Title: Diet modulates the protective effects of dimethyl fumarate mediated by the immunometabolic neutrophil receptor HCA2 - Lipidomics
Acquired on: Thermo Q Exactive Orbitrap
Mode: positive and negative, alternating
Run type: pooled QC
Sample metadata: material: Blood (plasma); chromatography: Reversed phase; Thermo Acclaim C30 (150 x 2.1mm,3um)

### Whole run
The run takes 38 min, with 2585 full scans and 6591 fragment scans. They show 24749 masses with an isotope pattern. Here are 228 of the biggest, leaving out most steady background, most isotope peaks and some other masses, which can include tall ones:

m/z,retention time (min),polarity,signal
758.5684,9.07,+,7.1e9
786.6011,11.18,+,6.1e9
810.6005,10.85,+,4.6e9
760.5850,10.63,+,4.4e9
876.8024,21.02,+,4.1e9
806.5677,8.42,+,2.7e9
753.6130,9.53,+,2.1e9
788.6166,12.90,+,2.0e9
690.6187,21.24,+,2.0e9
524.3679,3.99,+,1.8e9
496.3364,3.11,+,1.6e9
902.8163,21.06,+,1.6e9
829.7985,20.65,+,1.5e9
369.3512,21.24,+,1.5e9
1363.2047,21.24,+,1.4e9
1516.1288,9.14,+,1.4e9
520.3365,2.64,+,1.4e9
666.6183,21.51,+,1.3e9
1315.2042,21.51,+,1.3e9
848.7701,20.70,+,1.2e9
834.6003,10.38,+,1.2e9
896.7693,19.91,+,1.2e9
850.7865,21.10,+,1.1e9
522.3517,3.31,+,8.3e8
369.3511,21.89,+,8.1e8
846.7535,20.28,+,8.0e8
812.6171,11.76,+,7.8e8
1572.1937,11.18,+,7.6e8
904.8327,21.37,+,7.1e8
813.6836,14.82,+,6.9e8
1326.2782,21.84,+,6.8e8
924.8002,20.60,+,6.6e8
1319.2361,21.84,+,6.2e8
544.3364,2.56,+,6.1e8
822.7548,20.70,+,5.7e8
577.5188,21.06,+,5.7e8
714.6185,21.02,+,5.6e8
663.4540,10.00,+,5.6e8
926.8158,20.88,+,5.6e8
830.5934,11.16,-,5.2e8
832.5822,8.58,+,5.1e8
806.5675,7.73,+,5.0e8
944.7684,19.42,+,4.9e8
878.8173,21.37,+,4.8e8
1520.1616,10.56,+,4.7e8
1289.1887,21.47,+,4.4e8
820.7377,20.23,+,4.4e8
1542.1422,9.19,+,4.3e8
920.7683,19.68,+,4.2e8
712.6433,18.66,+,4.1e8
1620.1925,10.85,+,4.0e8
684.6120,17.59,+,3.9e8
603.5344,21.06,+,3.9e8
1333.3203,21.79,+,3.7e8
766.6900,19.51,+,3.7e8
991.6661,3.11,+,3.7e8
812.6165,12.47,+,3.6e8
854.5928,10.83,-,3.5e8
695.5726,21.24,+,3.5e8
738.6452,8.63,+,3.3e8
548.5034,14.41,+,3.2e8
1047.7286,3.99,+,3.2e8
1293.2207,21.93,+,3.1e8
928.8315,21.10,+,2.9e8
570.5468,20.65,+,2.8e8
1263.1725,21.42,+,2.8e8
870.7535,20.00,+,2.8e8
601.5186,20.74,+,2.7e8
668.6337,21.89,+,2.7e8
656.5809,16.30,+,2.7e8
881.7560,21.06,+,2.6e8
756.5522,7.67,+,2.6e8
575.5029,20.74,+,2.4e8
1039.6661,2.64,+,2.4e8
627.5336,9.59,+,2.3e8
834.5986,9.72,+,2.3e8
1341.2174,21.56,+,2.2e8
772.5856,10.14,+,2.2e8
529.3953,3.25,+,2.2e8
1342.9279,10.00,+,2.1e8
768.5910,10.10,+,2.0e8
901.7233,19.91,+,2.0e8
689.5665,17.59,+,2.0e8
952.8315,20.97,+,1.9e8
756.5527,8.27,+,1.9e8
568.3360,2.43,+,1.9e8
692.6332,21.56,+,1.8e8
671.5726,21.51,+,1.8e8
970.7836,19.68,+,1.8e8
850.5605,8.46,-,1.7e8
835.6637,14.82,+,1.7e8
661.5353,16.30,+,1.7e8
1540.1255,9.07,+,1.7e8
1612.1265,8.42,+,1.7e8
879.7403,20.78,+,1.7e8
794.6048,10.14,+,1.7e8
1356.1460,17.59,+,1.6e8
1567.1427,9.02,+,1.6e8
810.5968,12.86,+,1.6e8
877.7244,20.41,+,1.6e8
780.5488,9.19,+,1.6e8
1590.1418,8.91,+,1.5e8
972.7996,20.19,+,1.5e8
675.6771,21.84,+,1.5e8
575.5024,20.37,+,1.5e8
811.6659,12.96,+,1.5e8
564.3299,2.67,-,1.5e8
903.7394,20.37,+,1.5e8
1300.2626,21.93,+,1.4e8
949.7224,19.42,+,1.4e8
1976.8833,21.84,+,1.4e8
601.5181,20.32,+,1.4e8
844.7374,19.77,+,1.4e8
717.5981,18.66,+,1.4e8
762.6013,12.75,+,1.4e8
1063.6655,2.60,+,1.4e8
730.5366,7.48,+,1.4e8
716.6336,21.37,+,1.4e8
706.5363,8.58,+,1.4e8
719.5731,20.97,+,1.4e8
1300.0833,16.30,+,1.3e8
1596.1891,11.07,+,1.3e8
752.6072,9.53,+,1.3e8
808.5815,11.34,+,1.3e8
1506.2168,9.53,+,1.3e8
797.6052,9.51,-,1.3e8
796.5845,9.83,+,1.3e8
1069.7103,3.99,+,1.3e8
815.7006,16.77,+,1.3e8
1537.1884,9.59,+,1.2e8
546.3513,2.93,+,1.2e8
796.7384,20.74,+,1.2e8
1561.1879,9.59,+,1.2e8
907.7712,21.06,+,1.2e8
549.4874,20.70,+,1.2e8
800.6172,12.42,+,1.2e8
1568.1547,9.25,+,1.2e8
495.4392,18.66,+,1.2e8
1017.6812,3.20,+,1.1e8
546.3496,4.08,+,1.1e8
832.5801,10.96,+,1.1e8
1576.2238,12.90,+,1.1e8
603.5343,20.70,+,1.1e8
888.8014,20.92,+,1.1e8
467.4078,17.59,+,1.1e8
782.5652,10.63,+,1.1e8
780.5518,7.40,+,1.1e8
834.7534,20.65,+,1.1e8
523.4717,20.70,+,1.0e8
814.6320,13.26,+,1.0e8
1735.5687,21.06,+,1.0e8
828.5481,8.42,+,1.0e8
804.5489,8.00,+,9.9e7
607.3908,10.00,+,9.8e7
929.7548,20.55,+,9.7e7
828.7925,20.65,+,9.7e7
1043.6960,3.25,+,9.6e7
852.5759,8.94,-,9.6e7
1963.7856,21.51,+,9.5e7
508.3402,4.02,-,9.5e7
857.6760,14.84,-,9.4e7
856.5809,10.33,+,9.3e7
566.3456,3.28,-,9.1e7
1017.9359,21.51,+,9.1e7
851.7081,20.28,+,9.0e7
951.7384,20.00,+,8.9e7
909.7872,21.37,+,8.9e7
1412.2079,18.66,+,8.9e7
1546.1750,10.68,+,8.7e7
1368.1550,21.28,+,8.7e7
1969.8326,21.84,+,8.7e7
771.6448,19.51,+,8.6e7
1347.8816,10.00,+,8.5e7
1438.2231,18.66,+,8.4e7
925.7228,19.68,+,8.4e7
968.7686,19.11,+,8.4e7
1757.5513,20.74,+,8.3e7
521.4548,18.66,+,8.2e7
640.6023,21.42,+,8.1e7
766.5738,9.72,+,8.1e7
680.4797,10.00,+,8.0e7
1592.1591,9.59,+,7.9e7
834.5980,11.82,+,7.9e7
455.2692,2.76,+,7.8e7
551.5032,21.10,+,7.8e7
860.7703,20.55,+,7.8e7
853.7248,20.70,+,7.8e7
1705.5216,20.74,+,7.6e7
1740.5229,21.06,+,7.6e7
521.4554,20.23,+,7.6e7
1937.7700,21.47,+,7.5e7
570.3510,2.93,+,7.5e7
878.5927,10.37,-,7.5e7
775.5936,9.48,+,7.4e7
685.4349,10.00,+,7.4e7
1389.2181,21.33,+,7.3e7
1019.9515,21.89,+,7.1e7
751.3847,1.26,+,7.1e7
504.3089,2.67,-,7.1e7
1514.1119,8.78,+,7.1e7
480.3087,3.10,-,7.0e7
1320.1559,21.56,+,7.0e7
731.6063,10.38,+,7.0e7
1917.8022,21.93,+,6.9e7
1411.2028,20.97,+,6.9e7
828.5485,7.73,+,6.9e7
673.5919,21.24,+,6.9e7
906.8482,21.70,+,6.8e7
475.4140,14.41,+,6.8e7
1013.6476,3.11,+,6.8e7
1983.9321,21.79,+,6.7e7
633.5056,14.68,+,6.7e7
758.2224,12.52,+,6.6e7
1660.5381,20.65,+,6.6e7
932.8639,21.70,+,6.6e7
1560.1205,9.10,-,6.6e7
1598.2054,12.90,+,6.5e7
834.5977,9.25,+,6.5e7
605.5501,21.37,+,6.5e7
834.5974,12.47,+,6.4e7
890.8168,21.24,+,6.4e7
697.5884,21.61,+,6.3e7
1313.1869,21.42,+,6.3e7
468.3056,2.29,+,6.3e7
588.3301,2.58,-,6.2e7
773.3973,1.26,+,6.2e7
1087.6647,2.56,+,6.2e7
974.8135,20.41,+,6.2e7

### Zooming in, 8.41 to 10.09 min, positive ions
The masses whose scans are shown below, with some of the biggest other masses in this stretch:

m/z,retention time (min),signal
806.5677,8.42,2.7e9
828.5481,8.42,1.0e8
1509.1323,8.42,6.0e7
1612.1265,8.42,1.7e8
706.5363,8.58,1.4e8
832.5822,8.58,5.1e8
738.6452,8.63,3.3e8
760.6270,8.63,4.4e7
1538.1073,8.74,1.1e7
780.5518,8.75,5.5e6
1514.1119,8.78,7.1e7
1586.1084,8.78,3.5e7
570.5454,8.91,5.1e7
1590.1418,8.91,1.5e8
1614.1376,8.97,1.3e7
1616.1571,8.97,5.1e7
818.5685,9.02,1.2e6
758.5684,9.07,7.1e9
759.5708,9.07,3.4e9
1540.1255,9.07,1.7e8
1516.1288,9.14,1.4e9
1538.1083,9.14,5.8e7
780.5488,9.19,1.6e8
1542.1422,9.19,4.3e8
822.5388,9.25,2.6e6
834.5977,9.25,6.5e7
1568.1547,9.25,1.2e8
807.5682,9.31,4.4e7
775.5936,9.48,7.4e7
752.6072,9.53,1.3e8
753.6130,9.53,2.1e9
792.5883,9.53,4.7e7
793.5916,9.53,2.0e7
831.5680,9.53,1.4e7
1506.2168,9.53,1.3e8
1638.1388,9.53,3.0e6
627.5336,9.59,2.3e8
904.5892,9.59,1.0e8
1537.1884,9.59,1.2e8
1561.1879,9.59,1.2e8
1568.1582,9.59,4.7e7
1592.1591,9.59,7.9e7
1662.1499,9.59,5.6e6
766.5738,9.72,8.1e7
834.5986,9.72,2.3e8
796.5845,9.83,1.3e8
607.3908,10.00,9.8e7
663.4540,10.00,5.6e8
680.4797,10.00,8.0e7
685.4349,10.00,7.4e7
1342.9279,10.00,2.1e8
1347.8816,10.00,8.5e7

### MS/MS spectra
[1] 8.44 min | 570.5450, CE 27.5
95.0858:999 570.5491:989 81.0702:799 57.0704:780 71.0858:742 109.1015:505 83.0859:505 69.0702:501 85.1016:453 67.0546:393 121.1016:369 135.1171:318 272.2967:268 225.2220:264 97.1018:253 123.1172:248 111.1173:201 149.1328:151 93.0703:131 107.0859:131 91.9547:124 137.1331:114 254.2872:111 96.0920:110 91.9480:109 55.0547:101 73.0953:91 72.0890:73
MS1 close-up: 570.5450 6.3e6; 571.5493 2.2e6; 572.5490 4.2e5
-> Candidate ion formulas, none certain: C35H72NO4+ 0.87. Assuming C35H72NO4+: fragment formulas: 272.2967 C17H38NO+, 225.2220 C15H29O+, 149.1328 C11H17+, 137.1331 C10H17+, 135.1171 C10H15+, 123.1172 C9H15+, 121.1016 C9H13+, 111.1173 C8H15+, 109.1015 C8H13+, 107.0859 C8H11+, 97.1018 C7H13+, 95.0858 C7H11+, 93.0703 C7H9+, 85.1016 C6H13+, 83.0859 C6H11+, 81.0702 C6H9+, 71.0858 C5H11+, 69.0702 C5H9+, 67.0546 C5H7+, 57.0704 C4H9+, 55.0547 C4H7+. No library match.

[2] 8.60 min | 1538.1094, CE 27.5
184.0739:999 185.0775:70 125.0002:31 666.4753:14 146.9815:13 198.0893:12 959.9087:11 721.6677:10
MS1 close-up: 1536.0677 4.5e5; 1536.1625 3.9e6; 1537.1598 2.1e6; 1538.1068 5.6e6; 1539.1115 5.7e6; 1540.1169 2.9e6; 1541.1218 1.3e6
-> Likely the lipid PC 34:2 (C42H80NO8P, [2M+Na]+). This ion alone may not settle the call.

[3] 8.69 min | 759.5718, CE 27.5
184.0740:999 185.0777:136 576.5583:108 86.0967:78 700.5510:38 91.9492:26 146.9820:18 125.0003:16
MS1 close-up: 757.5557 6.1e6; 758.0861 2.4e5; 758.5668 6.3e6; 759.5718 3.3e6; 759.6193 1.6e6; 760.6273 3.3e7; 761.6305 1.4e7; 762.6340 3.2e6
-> Likely the lipid PC 34:2 (C42H80NO8P, [M+H]+). The selected precursor is its M+1 isotope peak.

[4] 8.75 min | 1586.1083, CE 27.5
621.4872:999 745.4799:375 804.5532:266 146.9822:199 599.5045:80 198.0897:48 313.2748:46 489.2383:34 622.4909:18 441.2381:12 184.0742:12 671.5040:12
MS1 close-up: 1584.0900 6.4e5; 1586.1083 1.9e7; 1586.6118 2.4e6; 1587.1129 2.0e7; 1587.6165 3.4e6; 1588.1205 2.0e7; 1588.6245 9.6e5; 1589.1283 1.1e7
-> Ion formula C88H160N2NaO16P2+; adduct and structure open. This ion alone may not settle the call. Much of the strong signal is not assigned to this ion.

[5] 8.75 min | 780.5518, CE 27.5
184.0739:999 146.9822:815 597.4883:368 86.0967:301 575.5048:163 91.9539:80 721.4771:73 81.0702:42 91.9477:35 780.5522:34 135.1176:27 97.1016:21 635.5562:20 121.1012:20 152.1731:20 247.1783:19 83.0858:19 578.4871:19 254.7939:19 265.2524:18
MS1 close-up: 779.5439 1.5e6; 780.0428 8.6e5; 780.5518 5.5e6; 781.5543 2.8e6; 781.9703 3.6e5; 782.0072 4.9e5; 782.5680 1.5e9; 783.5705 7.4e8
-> Likely the lipid PC 36:5 (C44H78NO8P, [M+H]+).
Fragment ions:
  m/z 780.5522 C44H79NO8P+ (precursor)
  m/z 721.4771 C41H70O8P+ (C3H9N lost)
  m/z 575.5048 C37H67O4+
  m/z 184.0739 C5H15NO4P+
  m/z 86.0967 C5H12N+
  m/z 81.0702 C6H9+

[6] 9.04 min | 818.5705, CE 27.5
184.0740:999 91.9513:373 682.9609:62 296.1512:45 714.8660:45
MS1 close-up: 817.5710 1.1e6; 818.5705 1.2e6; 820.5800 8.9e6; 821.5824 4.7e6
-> Ion formula probably C47H81NO8P+. Likely class: Glycerophospholipids.
Fragment ions:
  m/z 296.1512 C15H22NO5+
  m/z 184.0740 C5H15NO4P+

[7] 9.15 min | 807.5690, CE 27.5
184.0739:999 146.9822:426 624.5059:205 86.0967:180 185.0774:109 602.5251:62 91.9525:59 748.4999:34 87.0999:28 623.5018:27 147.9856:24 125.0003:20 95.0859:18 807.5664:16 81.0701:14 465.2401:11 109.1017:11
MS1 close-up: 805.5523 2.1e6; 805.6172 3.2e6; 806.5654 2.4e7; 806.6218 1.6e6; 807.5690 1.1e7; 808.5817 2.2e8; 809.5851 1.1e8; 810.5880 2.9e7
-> Likely the lipid PC 38:6 (C46H80NO8P, [M+H]+). The selected precursor is its M+1 isotope peak.

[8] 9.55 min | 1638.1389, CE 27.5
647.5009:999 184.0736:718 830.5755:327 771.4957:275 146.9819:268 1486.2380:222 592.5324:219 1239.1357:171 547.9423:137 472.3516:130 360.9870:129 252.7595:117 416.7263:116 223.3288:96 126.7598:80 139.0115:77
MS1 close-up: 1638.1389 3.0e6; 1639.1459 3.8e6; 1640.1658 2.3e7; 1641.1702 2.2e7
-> Ion formula probably C92H164N2NaO16P2+. This ion alone may not settle the call. Much of the strong signal is not assigned to this ion.

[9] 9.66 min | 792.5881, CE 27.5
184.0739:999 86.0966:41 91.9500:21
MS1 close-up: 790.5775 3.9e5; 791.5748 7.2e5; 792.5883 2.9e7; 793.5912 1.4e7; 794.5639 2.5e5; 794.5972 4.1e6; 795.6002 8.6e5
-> Ion C46H83NO7P+, likely [M+H]+ of C46H82NO7P; structure open. Likely class: Glycerophospholipids.
Fragment ions:
  m/z 184.0739 C5H15NO4P+
  m/z 86.0966 C5H12N+

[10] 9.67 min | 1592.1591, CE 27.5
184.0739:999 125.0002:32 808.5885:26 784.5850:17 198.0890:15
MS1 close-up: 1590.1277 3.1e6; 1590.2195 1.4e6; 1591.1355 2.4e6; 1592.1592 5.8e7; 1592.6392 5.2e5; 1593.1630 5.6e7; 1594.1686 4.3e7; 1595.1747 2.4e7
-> Ion formula probably C90H165N2O16P2+.
Fragment ions:
  m/z 184.0739 C5H15NO4P+

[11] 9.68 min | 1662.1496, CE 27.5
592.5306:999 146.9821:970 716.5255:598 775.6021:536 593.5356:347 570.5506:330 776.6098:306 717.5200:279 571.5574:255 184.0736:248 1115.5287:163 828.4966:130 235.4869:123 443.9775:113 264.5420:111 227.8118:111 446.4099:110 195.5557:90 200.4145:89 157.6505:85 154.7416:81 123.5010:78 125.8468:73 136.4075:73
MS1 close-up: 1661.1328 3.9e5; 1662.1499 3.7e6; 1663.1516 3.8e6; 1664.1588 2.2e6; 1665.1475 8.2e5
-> Ion formula probably C94H164N2NaO16P2+. This ion alone may not settle the call. Much of the strong signal is not assigned to this ion.

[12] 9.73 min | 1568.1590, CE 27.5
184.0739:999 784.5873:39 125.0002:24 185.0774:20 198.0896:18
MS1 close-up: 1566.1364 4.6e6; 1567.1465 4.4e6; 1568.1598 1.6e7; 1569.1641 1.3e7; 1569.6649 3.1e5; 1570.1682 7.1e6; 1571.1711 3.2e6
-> Likely the lipid PC 36:3 (C44H82NO8P, [2M+H]+). This ion alone may not settle the call.
Fragment ions:
  m/z 184.0739 C5H15NO4P+

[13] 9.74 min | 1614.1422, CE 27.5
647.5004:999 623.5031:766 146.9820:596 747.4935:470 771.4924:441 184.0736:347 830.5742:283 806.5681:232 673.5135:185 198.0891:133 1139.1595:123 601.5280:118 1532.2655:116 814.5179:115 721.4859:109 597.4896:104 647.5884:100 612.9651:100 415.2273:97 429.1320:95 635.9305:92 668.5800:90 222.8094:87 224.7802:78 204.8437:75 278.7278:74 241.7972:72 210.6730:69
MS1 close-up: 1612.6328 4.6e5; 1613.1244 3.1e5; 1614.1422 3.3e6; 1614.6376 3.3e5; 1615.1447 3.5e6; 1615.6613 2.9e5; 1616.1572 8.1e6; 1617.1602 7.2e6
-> Ion formula C90H164N2NaO16P2+; adduct and structure open. This ion alone may not settle the call. Much of the strong signal is not assigned to this ion.

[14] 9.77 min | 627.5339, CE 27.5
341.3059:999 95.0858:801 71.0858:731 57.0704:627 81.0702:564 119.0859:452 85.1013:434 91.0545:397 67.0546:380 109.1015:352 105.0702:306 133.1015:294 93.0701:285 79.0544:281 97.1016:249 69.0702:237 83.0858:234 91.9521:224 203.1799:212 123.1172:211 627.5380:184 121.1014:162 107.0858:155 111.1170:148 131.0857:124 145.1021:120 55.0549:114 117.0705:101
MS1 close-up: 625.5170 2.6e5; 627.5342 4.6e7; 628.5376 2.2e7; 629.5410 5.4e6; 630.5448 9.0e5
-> Ion formula probably C41H71O4+.
Fragment ions:
  m/z 627.5380 C41H71O4+ (precursor)
  m/z 341.3059 C21H41O3+
  m/z 203.1799 C15H23+
  m/z 145.1021 C11H13+
  m/z 133.1015 C10H13+
  m/z 131.0857 C10H11+
  m/z 123.1172 C9H15+
  m/z 121.1014 C9H13+
  m/z 119.0859 C9H11+
  m/z 117.0705 C9H9+
  m/z 111.1170 C8H15+
  m/z 109.1015 C8H13+
  m/z 107.0858 C8H11+
  m/z 105.0702 C8H9+
  m/z 97.1016 C7H13+
  m/z 95.0858 C7H11+
  m/z 93.0701 C7H9+
  m/z 91.0545 C7H7+
  m/z 85.1013 C6H13+
  m/z 83.0858 C6H11+
  m/z 81.0702 C6H9+
  m/z 79.0544 C6H7+
  m/z 71.0858 C5H11+
  m/z 69.0702 C5H9+
  m/z 67.0546 C5H7+
  m/z 57.0704 C4H9+
  m/z 55.0549 C4H7+

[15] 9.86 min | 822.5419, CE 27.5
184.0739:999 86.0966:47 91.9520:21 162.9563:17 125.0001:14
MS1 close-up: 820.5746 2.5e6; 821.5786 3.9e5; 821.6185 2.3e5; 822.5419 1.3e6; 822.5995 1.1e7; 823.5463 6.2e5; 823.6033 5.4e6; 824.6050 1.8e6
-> Likely the lipid PC 36:3 (C44H82NO8P, [M+K]+). This ion alone may not settle the call. The spectrum may be mixed.
Fragment ions:
  m/z 86.0966 C5H12N+

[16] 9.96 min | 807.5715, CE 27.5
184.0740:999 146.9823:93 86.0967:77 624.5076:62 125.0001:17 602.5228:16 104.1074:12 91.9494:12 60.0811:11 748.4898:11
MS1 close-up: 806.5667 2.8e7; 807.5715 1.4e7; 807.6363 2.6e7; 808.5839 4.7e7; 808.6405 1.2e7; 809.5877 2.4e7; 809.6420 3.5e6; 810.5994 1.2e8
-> Ion formula probably C44H82NNaO8P+. Likely class: Glycerophospholipids. The selected precursor is its M+1 isotope peak. The spectrum may be mixed.

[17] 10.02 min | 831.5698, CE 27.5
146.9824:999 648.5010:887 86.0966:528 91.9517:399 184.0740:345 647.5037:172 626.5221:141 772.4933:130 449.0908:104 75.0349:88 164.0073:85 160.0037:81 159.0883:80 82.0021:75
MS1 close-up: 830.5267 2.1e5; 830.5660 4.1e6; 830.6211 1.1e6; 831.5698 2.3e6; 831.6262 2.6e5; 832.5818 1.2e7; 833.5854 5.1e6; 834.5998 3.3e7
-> Likely the lipid PC 38:5 (C46H82NO8P, [M+Na]+). The selected precursor is its M+1 isotope peak.

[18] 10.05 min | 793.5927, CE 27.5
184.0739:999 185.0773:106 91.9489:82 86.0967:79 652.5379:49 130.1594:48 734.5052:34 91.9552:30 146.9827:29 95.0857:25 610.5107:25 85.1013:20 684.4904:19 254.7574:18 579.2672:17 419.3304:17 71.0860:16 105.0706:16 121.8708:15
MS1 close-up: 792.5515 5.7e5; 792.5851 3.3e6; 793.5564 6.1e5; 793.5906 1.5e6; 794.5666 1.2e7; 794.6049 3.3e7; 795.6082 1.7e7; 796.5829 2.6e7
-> Likely the lipid PC O-38:6 (C46H82NO7P, [M+H]+). The selected precursor is its M+1 isotope peak.

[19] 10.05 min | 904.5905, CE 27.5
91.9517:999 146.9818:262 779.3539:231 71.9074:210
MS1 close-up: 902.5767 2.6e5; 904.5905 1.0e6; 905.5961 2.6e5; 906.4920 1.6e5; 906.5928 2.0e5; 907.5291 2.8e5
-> Ion formula probably C47H87NO13P+. This ion alone may not settle the call. Much of the strong signal is not assigned to this ion.

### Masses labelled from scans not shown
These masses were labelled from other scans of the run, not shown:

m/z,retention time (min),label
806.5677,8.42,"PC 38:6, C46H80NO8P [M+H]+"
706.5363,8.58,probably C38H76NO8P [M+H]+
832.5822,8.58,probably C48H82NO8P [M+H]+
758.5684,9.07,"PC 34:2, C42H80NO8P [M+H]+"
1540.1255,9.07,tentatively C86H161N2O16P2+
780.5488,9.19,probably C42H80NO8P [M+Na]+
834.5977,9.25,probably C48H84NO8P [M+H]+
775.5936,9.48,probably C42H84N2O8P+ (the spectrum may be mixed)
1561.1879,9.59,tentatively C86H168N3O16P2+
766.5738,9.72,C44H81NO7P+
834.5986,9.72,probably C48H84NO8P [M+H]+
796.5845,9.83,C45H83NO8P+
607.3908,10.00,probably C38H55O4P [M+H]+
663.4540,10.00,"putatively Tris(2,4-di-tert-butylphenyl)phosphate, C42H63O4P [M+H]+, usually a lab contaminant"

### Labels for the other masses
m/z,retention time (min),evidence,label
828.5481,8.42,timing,probably [M+Na]+ of the molecule that gives 806.5677 (PC 38:6)
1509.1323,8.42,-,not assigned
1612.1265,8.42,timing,probably [2M+H]+ of the molecule that gives 806.5677 (PC 38:6)
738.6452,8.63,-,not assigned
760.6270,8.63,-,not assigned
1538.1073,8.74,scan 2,"likely PC 34:2, C42H80NO8P [2M+Na]+"
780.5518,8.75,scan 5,"likely PC 36:5, C44H78NO8P [M+H]+"
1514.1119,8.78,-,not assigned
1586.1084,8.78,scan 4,probably C88H160N2NaO16P2+ (the spectrum may be mixed)
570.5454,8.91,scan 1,not assigned
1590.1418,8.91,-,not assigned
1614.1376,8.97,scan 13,probably C90H164N2NaO16P2+ (the spectrum may be mixed)
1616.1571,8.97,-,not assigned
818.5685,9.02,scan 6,tentatively C47H81NO8P+
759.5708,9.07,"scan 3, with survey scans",probably an isotope peak of 758.5684
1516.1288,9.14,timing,probably [2M+H]+ of the molecule that gives 758.5684 (PC 34:2)
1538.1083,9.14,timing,probably [2M+Na]+ of the molecule that gives 758.5684 (PC 34:2)
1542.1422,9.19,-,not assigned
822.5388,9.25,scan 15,"likely PC 36:3, C44H82NO8P [M+K]+ (the spectrum may be mixed)"
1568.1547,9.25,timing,probably [2M+H]+ of the molecule that gives 822.5388 (likely PC 36:3)
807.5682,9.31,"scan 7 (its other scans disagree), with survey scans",probably an isotope peak of 806.5648
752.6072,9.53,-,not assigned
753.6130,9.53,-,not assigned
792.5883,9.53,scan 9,probably C46H82NO7P [M+H]+
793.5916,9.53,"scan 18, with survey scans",probably an isotope peak of 792.5883
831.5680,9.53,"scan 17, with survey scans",probably an isotope peak of 830.5648
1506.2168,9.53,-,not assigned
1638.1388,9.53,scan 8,tentatively C92H164N2NaO16P2+ (the spectrum may be mixed)
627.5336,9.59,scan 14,tentatively C41H71O4+
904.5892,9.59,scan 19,tentatively C47H87NO13P+ (the spectrum may be mixed)
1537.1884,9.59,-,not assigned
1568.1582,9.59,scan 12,"likely PC 36:3, C44H82NO8P [2M+H]+"
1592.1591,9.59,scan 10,tentatively C90H165N2O16P2+
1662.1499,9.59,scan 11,tentatively C94H164N2NaO16P2+ (the spectrum may be mixed)
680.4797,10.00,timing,"probably [M+NH4]+ of the molecule that gives 663.4540 (putatively Tris(2,4-di-tert-butylphenyl)phosphate), usually a lab contaminant"
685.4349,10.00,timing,"probably [M+Na]+ of the molecule that gives 663.4540 (putatively Tris(2,4-di-tert-butylphenyl)phosphate), usually a lab contaminant"
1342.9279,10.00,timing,"probably [2M+NH4]+ of the molecule that gives 663.4540 (putatively Tris(2,4-di-tert-butylphenyl)phosphate), usually a lab contaminant"
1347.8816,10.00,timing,"probably [2M+Na]+ of the molecule that gives 663.4540 (putatively Tris(2,4-di-tert-butylphenyl)phosphate), usually a lab contaminant"

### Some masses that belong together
- At 8.42 min, 3 masses probably come from one molecule, PC 38:6 (C46H80NO8P): 806.5677 [M+H]+, 828.5481 [M+Na]+ and 1612.1265 [2M+H]+.
- At 9.07 min, 3 masses probably come from one molecule, PC 34:2 (C42H80NO8P): 758.5684 [M+H]+, 1516.1288 [2M+H]+ and 1538.1083 [2M+Na]+.
- At 9.25 min, 2 masses probably come from one molecule, likely PC 36:3 (C44H82NO8P): 822.5388 [M+K]+ and 1568.1547 [2M+H]+.
- At 10.00 min, 5 masses probably come from one molecule, putatively Tris(2,4-di-tert-butylphenyl)phosphate (C42H63O4P), usually a lab contaminant: 663.4540 [M+H]+, 685.4349 [M+Na]+, 680.4797 [M+NH4]+, 1347.8816 [2M+Na]+ and 1342.9279 [2M+NH4]+.